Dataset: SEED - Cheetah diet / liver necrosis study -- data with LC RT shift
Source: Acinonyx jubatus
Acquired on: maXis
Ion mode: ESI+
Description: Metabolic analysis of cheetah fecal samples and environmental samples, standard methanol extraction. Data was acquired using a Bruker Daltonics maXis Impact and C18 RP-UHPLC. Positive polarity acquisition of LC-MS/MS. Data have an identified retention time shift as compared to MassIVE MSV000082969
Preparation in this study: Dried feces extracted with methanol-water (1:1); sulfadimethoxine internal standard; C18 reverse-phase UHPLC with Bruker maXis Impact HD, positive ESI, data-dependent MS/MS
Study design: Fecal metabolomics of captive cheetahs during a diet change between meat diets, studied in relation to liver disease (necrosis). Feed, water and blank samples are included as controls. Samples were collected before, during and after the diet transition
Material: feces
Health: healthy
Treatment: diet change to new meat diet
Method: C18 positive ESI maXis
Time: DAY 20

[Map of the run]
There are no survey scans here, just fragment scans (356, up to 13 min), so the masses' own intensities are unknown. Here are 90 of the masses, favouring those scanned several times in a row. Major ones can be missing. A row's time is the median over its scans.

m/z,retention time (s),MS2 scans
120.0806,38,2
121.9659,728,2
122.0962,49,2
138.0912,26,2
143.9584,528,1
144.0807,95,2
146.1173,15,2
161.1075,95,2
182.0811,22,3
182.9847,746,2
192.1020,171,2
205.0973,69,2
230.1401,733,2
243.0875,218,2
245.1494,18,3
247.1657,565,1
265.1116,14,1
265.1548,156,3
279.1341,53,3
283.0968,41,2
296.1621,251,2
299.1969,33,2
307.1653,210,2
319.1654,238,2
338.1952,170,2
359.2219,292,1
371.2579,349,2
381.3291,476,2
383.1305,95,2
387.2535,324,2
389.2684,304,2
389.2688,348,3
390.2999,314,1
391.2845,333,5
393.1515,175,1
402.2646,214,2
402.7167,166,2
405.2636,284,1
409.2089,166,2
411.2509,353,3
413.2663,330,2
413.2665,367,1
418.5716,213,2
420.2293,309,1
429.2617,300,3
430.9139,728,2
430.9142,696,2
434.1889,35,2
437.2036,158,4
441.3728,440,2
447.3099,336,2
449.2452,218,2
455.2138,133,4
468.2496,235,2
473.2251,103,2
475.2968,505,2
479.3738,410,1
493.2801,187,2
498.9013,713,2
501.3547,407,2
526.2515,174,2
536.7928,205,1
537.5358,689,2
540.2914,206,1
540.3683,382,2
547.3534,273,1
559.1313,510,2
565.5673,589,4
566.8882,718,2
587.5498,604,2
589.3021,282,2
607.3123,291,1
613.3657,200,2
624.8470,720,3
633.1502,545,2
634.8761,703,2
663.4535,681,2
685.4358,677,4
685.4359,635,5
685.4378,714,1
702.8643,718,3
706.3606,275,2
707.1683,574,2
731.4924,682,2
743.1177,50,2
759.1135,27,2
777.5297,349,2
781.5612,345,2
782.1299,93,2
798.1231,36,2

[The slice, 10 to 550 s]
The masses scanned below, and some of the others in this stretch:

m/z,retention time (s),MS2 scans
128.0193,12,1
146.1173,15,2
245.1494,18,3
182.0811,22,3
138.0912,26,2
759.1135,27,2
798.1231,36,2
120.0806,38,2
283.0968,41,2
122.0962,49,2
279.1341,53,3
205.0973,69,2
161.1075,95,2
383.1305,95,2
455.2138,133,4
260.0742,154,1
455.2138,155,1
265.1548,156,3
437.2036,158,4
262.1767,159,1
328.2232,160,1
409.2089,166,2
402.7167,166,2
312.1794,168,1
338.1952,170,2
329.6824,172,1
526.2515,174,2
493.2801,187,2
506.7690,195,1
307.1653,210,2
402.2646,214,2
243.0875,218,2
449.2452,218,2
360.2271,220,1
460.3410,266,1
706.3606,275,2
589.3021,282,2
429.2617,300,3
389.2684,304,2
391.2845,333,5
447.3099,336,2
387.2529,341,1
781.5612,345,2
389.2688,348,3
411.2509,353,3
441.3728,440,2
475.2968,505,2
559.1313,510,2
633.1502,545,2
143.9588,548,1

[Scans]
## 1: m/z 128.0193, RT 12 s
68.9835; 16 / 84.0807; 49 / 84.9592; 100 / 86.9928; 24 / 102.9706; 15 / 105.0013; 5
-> Reads as inorganic or metal-containing ion.

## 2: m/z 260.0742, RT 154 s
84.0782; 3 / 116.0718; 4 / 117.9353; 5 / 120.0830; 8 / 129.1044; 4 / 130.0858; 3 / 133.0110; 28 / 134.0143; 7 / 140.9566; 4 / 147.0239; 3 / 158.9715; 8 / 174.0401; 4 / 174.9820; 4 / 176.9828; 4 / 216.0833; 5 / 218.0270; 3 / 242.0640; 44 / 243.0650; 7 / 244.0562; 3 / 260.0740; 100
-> Tentatively O=C(O)c1nc(CC2CC2)sc1-c1ccccc1 (C14H13NO2S, [M+H]+). This scan alone may not settle the call.
Peaks: m/z 133.0110 C8H5S+ (loss of C6H9NO2); m/z 216.0833 C13H14NS+ (loss of CO2); m/z 218.0270 C11H8NO2S+ (loss of C3H6); m/z 242.0640 C14H12NOS+ (loss of H2O); m/z 260.0740 C14H14NO2S+ precursor
Possible structures for C14H13NO2S [M+H]+ (probability): O=C(O)c1nc(CC2CC2)sc1-c1ccccc1, p=53%; O=C(O)c1sc(CC2CC2)nc1-c1ccccc1, p=7%; CC1CC1c1nc(-c2ccccc2)c(C(=O)O)s1, p=6%; other, p=34%

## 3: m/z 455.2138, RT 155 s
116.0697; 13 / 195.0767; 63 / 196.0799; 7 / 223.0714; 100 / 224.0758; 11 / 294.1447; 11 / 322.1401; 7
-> Best ion formula, uncertain: C20H31N4O8+. The call may need more than this one scan.
Peaks: m/z 116.0697 C5H10NO2+; m/z 195.0767 C9H11N2O3+; m/z 223.0714 C10H11N2O4+; m/z 294.1447 C14H20N3O4+ (loss of C6H11NO4); m/z 322.1401 C15H20N3O5+ (loss of C5H11NO3)

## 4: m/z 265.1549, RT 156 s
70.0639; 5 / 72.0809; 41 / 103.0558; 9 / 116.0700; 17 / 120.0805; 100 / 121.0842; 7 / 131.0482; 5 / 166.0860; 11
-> Likely formula C14H20N2O3 ([M+H]+, ion C14H21N2O3+). Class: Carboxylic acids and derivatives.
Peaks: m/z 72.0809 C4H10N+ (loss of C10H11NO3); m/z 116.0700 C5H10NO2+ (loss of C9H11NO); m/z 120.0805 C8H10N+ (loss of C6H11NO3); m/z 131.0482 C9H7O+ (loss of C5H14N2O2); m/z 166.0860 C9H12NO2+ (loss of C5H9NO)
Possible structures for C14H20N2O3 [M+H]+ (probability): Valylphenylalanine, CC(C)C(N)C(=O)NC(Cc1ccccc1)C(=O)O, p=10%; other, p=90%

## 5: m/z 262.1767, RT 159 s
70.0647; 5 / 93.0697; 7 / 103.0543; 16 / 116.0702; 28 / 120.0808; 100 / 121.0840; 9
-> Small ions: 116.0702 C5H10NO2+, 93.0697 C7H9+. Formula candidates: C11H24N3O4+ 0.39. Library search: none.

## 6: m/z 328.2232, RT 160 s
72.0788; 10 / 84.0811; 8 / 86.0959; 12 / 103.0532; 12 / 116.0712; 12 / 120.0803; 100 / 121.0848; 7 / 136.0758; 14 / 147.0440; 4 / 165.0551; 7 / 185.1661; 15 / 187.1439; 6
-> Likely formula C16H29N3O4 ([M+H]+, ion C16H30N3O4+).
Peaks: m/z 84.0811 C5H10N+; m/z 86.0959 C5H12N+; m/z 103.0532 C8H7+; m/z 116.0712 C5H10NO2+; m/z 120.0803 C8H10N+; m/z 136.0758 C8H10NO+ (loss of C8H20N2O3); m/z 147.0440 C9H7O2+; m/z 165.0551 C9H9O3+; m/z 187.1439 C9H19N2O2+ (loss of C7H11NO2)
Possible structures for C16H29N3O4 [M+H]+ (probability): Val-Ile-Pro, CCC(C)C(NC(=O)C(N)C(C)C)C(=O)N1CCCC1C(=O)O, p=15%; Val-Leu-Pro, CC(C)CC(NC(=O)C(N)C(C)C)C(=O)N1CCCC1C(=O)O, p=14%; Leu-Val-Pro, CC(C)CC(N)C(=O)NC(C(=O)N1CCCC1C(=O)O)C(C)C, p=8%; Ile-Val-Pro, CCC(C)C(N)C(=O)NC(C(=O)N1CCCC1C(=O)O)C(C)C, p=5%; other, p=58%

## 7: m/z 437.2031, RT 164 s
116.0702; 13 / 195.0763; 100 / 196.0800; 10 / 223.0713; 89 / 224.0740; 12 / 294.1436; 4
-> Best ion formula, uncertain: C20H29N4O7+.
Peaks: m/z 116.0702 C5H10NO2+; m/z 195.0763 C9H11N2O3+; m/z 223.0713 C10H11N2O4+; m/z 294.1436 C14H20N3O4+ (loss of C6H9NO3)

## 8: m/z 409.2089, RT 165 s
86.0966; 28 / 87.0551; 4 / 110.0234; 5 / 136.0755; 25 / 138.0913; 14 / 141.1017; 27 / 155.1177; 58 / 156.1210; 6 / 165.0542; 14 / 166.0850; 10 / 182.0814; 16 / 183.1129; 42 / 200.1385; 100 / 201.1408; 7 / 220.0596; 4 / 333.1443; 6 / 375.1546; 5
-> [M+H]+ of C19H28N4O6; a weak lead is Asn-Leu-Tyr, CC(C)CC(NC(=O)C(N)CC(N)=O)C(=O)NC(Cc1ccc(O)cc1)C(=O)O or something close to it. Class: Polypeptides.
Peaks: m/z 86.0966 C5H12N+; m/z 87.0551 C3H7N2O+; m/z 110.0234 C5H4NO2+; m/z 136.0755 C8H10NO+; m/z 138.0913 C8H12NO+; m/z 141.1017 C7H13N2O+; m/z 155.1177 C8H15N2O+; m/z 165.0542 C9H9O3+; m/z 182.0814 C9H12NO3+; m/z 183.1129 C9H15N2O2+; m/z 200.1385 C9H18N3O2+; m/z 220.0596 C11H10NO4+ (loss of C8H19N3O2); m/z 333.1443 C17H21N2O5+ (loss of C2H8N2O)
Possible structures for C19H28N4O6 [M+H]+ (probability): Asn-Leu-Tyr, CC(C)CC(NC(=O)C(N)CC(N)=O)C(=O)NC(Cc1ccc(O)cc1)C(=O)O, p=42%; Asn-Ile-Tyr, CCC(C)C(NC(=O)C(N)CC(N)=O)C(=O)NC(Cc1ccc(O)cc1)C(=O)O, p=10%; other, p=48%

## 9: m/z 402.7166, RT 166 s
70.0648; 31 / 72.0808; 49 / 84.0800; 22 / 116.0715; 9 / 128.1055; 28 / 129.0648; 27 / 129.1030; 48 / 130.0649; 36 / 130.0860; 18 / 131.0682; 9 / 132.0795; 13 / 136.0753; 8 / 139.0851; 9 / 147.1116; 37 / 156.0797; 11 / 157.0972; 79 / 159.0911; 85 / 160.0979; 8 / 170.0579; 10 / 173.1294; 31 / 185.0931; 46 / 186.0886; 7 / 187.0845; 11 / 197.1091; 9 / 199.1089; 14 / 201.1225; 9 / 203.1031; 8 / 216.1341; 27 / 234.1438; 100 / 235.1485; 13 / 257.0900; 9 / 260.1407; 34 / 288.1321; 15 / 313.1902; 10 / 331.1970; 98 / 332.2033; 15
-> Small ions: 159.0911 C10H11N2+, 157.0972 C7H13N2O2+, 156.0797 C11H10N+, 130.0649 C9H8N+, 84.0800 C5H10N+, 72.0808 C4H10N+, 70.0648 C4H8N+. Commonly read as 159.0911 (tryptophan immonium), 130.0649 (indole methylene), 84.0800 (lysine or pipecolate immonium), though other structures fit. Formula: undetermined. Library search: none.

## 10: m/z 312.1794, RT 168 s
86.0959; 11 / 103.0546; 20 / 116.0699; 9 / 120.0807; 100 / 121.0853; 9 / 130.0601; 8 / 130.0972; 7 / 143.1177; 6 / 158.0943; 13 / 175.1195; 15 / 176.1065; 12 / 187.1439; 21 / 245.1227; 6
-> Small ions: 143.1177 C7H15N2O+, 130.0972 C5H12N3O+, 120.0807 C8H10N+, 116.0699 C5H10NO2+, 103.0546 C8H7+, 86.0959 C5H12N+. Commonly read as 120.0807 (phenylalanine immonium), though other structures fit. Formula candidates: C16H26NO5+ 0.25. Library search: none.

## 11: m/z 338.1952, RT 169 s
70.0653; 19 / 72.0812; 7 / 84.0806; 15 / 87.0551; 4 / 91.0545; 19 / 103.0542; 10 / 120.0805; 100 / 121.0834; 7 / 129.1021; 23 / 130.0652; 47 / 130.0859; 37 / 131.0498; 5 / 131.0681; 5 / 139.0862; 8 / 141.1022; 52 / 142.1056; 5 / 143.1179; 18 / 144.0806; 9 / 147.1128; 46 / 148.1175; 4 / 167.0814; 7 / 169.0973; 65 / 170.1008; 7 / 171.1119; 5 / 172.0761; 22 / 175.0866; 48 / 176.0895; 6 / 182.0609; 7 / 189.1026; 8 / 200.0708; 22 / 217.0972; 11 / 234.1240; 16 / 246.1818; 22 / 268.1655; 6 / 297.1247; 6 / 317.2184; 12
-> Small ions: 147.1128 C6H15N2O2+, 144.0806 C10H10N+, 143.1179 C7H15N2O+, 141.1022 C7H13N2O+, 130.0652 C9H8N+, 129.1021 C6H13N2O+, 120.0805 C8H10N+, 103.0542 C8H7+, 91.0545 C7H7+, 84.0806 C5H10N+, 72.0812 C4H10N+, 70.0653 C4H8N+. Commonly read as 130.0652 (indole methylene), 120.0805 (phenylalanine immonium), 91.0545 (benzyl or tropylium), though other structures fit. Formula: undetermined. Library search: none.

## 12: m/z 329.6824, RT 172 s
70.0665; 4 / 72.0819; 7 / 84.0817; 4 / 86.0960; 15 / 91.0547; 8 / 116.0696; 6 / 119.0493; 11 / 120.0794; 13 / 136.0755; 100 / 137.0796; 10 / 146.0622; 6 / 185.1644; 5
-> Small ions: 91.0547 C7H7+, 86.0960 C5H12N+. Commonly read as 86.0960 (leucine or isoleucine immonium), though other structures fit. Formula: undetermined. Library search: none.

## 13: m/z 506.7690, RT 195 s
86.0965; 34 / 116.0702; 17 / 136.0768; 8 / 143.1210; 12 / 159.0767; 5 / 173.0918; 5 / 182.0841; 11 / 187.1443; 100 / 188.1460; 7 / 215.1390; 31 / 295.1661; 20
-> Small ions: 173.0918 C7H13N2O3+, 116.0702 C5H10NO2+, 86.0965 C5H12N+. Commonly read as 86.0965 (leucine or isoleucine immonium), though other structures fit. Formula: undetermined. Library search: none.

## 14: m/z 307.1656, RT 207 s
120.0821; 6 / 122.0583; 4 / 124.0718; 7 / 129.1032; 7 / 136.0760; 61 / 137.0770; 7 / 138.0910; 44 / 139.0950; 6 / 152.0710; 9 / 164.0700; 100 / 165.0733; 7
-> The ion is C16H23N2O4+. This scan alone may not settle the call.
Peaks: m/z 136.0760 C8H10NO+ (loss of C8H13NO3); m/z 138.0910 C8H12NO+ (loss of C8H11NO3); m/z 152.0710 C8H10NO2+ (loss of C8H13NO2); m/z 164.0700 C9H10NO2+ (loss of C7H13NO2)

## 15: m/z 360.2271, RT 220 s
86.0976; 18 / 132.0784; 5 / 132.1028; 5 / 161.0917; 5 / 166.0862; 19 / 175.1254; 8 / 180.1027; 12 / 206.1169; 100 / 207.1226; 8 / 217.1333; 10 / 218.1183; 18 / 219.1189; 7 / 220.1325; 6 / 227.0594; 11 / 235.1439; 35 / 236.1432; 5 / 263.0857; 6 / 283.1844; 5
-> Best ion formula, uncertain: C20H30N3O3+.
Peaks: m/z 161.0917 C6H13N2O3+ (loss of C14H17N); m/z 166.0862 C9H12NO2+ (loss of C11H18N2O); m/z 206.1169 C12H16NO2+ (loss of C8H14N2O); m/z 217.1333 C13H17N2O+ (loss of C7H13NO2); m/z 218.1183 C13H16NO2+ (loss of C7H14N2O); m/z 220.1325 C13H18NO2+ (loss of C7H12N2O); m/z 235.1439 C13H19N2O2+ (loss of C7H11NO); m/z 236.1432 C17H18N+

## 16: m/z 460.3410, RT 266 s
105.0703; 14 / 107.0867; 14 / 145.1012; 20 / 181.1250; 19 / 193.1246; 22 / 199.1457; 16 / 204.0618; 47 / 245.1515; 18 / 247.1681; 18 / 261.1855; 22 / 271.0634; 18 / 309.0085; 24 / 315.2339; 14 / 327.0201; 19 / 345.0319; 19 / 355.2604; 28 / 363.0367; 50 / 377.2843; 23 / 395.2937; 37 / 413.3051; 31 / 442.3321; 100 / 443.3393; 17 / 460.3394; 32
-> Best ion formula, uncertain: C28H46NO4+.

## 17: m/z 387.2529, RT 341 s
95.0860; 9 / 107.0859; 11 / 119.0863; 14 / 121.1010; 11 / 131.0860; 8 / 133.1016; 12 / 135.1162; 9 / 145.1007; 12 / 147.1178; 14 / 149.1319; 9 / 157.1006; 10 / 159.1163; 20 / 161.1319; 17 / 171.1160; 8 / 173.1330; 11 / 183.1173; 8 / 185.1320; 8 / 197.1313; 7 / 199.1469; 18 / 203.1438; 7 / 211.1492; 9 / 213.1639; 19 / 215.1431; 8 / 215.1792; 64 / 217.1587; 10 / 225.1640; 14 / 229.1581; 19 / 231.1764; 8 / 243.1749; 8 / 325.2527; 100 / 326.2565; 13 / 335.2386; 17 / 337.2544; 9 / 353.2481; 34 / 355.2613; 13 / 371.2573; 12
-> The ion is C24H35O4+. Class: Steroids and steroid derivatives.
Peaks: m/z 95.0860 C7H11+; m/z 107.0859 C8H11+; m/z 119.0863 C9H11+; m/z 121.1010 C9H13+; m/z 131.0860 C10H11+; m/z 133.1016 C10H13+; m/z 135.1162 C10H15+; m/z 145.1007 C11H13+; m/z 149.1319 C11H17+; m/z 157.1006 C12H13+; m/z 159.1163 C12H15+; m/z 161.1319 C12H17+; m/z 171.1160 C13H15+; m/z 173.1330 C13H17+; m/z 183.1173 C14H15+; m/z 185.1320 C14H17+; m/z 197.1313 C15H17+ (loss of C9H18O4); m/z 199.1469 C15H19+ (loss of C9H16O4); m/z 203.1438 C14H19O+ (loss of C10H16O3); m/z 213.1639 C16H21+ (loss of C8H14O4); m/z 215.1431 C15H19O+ (loss of C9H16O3); m/z 215.1792 C16H23+ (loss of C8H12O4); m/z 217.1587 C15H21O+ (loss of C9H14O3); m/z 225.1640 C17H21+ (loss of C7H14O4); m/z 229.1581 C16H21O+ (loss of C8H14O3); m/z 243.1749 C17H23O+ (loss of C7H12O3); m/z 325.2527 C23H33O+ (loss of CH2O3)

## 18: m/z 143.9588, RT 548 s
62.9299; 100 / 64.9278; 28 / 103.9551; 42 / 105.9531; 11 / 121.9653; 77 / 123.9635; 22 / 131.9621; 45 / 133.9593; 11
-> Reads as inorganic or metal-containing ion.

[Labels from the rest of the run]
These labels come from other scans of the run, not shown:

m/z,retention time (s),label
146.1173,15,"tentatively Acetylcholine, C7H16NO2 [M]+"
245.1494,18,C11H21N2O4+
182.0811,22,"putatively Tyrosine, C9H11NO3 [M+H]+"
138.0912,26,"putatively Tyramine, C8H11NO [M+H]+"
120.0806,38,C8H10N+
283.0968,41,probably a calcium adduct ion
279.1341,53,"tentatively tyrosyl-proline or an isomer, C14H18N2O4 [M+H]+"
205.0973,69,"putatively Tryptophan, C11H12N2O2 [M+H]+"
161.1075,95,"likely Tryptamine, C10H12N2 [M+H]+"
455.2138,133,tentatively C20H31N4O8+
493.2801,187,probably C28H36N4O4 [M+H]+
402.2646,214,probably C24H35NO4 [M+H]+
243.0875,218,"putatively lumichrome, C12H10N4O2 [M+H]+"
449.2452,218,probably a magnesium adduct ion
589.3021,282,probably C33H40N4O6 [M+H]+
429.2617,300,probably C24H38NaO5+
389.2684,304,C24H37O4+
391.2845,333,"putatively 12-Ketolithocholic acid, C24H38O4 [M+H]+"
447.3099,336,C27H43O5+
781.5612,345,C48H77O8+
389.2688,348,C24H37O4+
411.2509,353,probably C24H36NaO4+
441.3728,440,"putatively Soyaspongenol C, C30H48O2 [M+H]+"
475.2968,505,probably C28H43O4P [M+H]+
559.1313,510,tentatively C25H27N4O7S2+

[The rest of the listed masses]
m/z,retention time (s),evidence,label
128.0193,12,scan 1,probably an inorganic or metal-containing ion
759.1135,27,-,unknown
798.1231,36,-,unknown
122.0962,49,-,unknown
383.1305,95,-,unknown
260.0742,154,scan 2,"tentatively O=C(O)c1nc(CC2CC2)sc1-c1ccccc1, C14H13NO2S [M+H]+"
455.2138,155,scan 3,tentatively C20H31N4O8+
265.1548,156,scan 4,probably C14H20N2O3 [M+H]+
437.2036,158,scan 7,tentatively C20H29N4O7+
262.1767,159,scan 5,unknown
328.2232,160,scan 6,probably C16H29N3O4 [M+H]+
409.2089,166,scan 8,"tentatively Asn-Leu-Tyr or an isomer, C19H28N4O6 [M+H]+"
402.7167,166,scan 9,unknown
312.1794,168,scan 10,unknown
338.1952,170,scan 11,unknown
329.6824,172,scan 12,unknown
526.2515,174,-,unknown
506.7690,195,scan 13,unknown
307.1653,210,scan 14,probably C16H23N2O4+
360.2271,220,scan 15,tentatively C20H30N3O3+
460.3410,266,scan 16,tentatively C28H46NO4+
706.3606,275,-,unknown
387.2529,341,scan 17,C24H35O4+
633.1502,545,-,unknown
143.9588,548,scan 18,probably an inorganic or metal-containing ion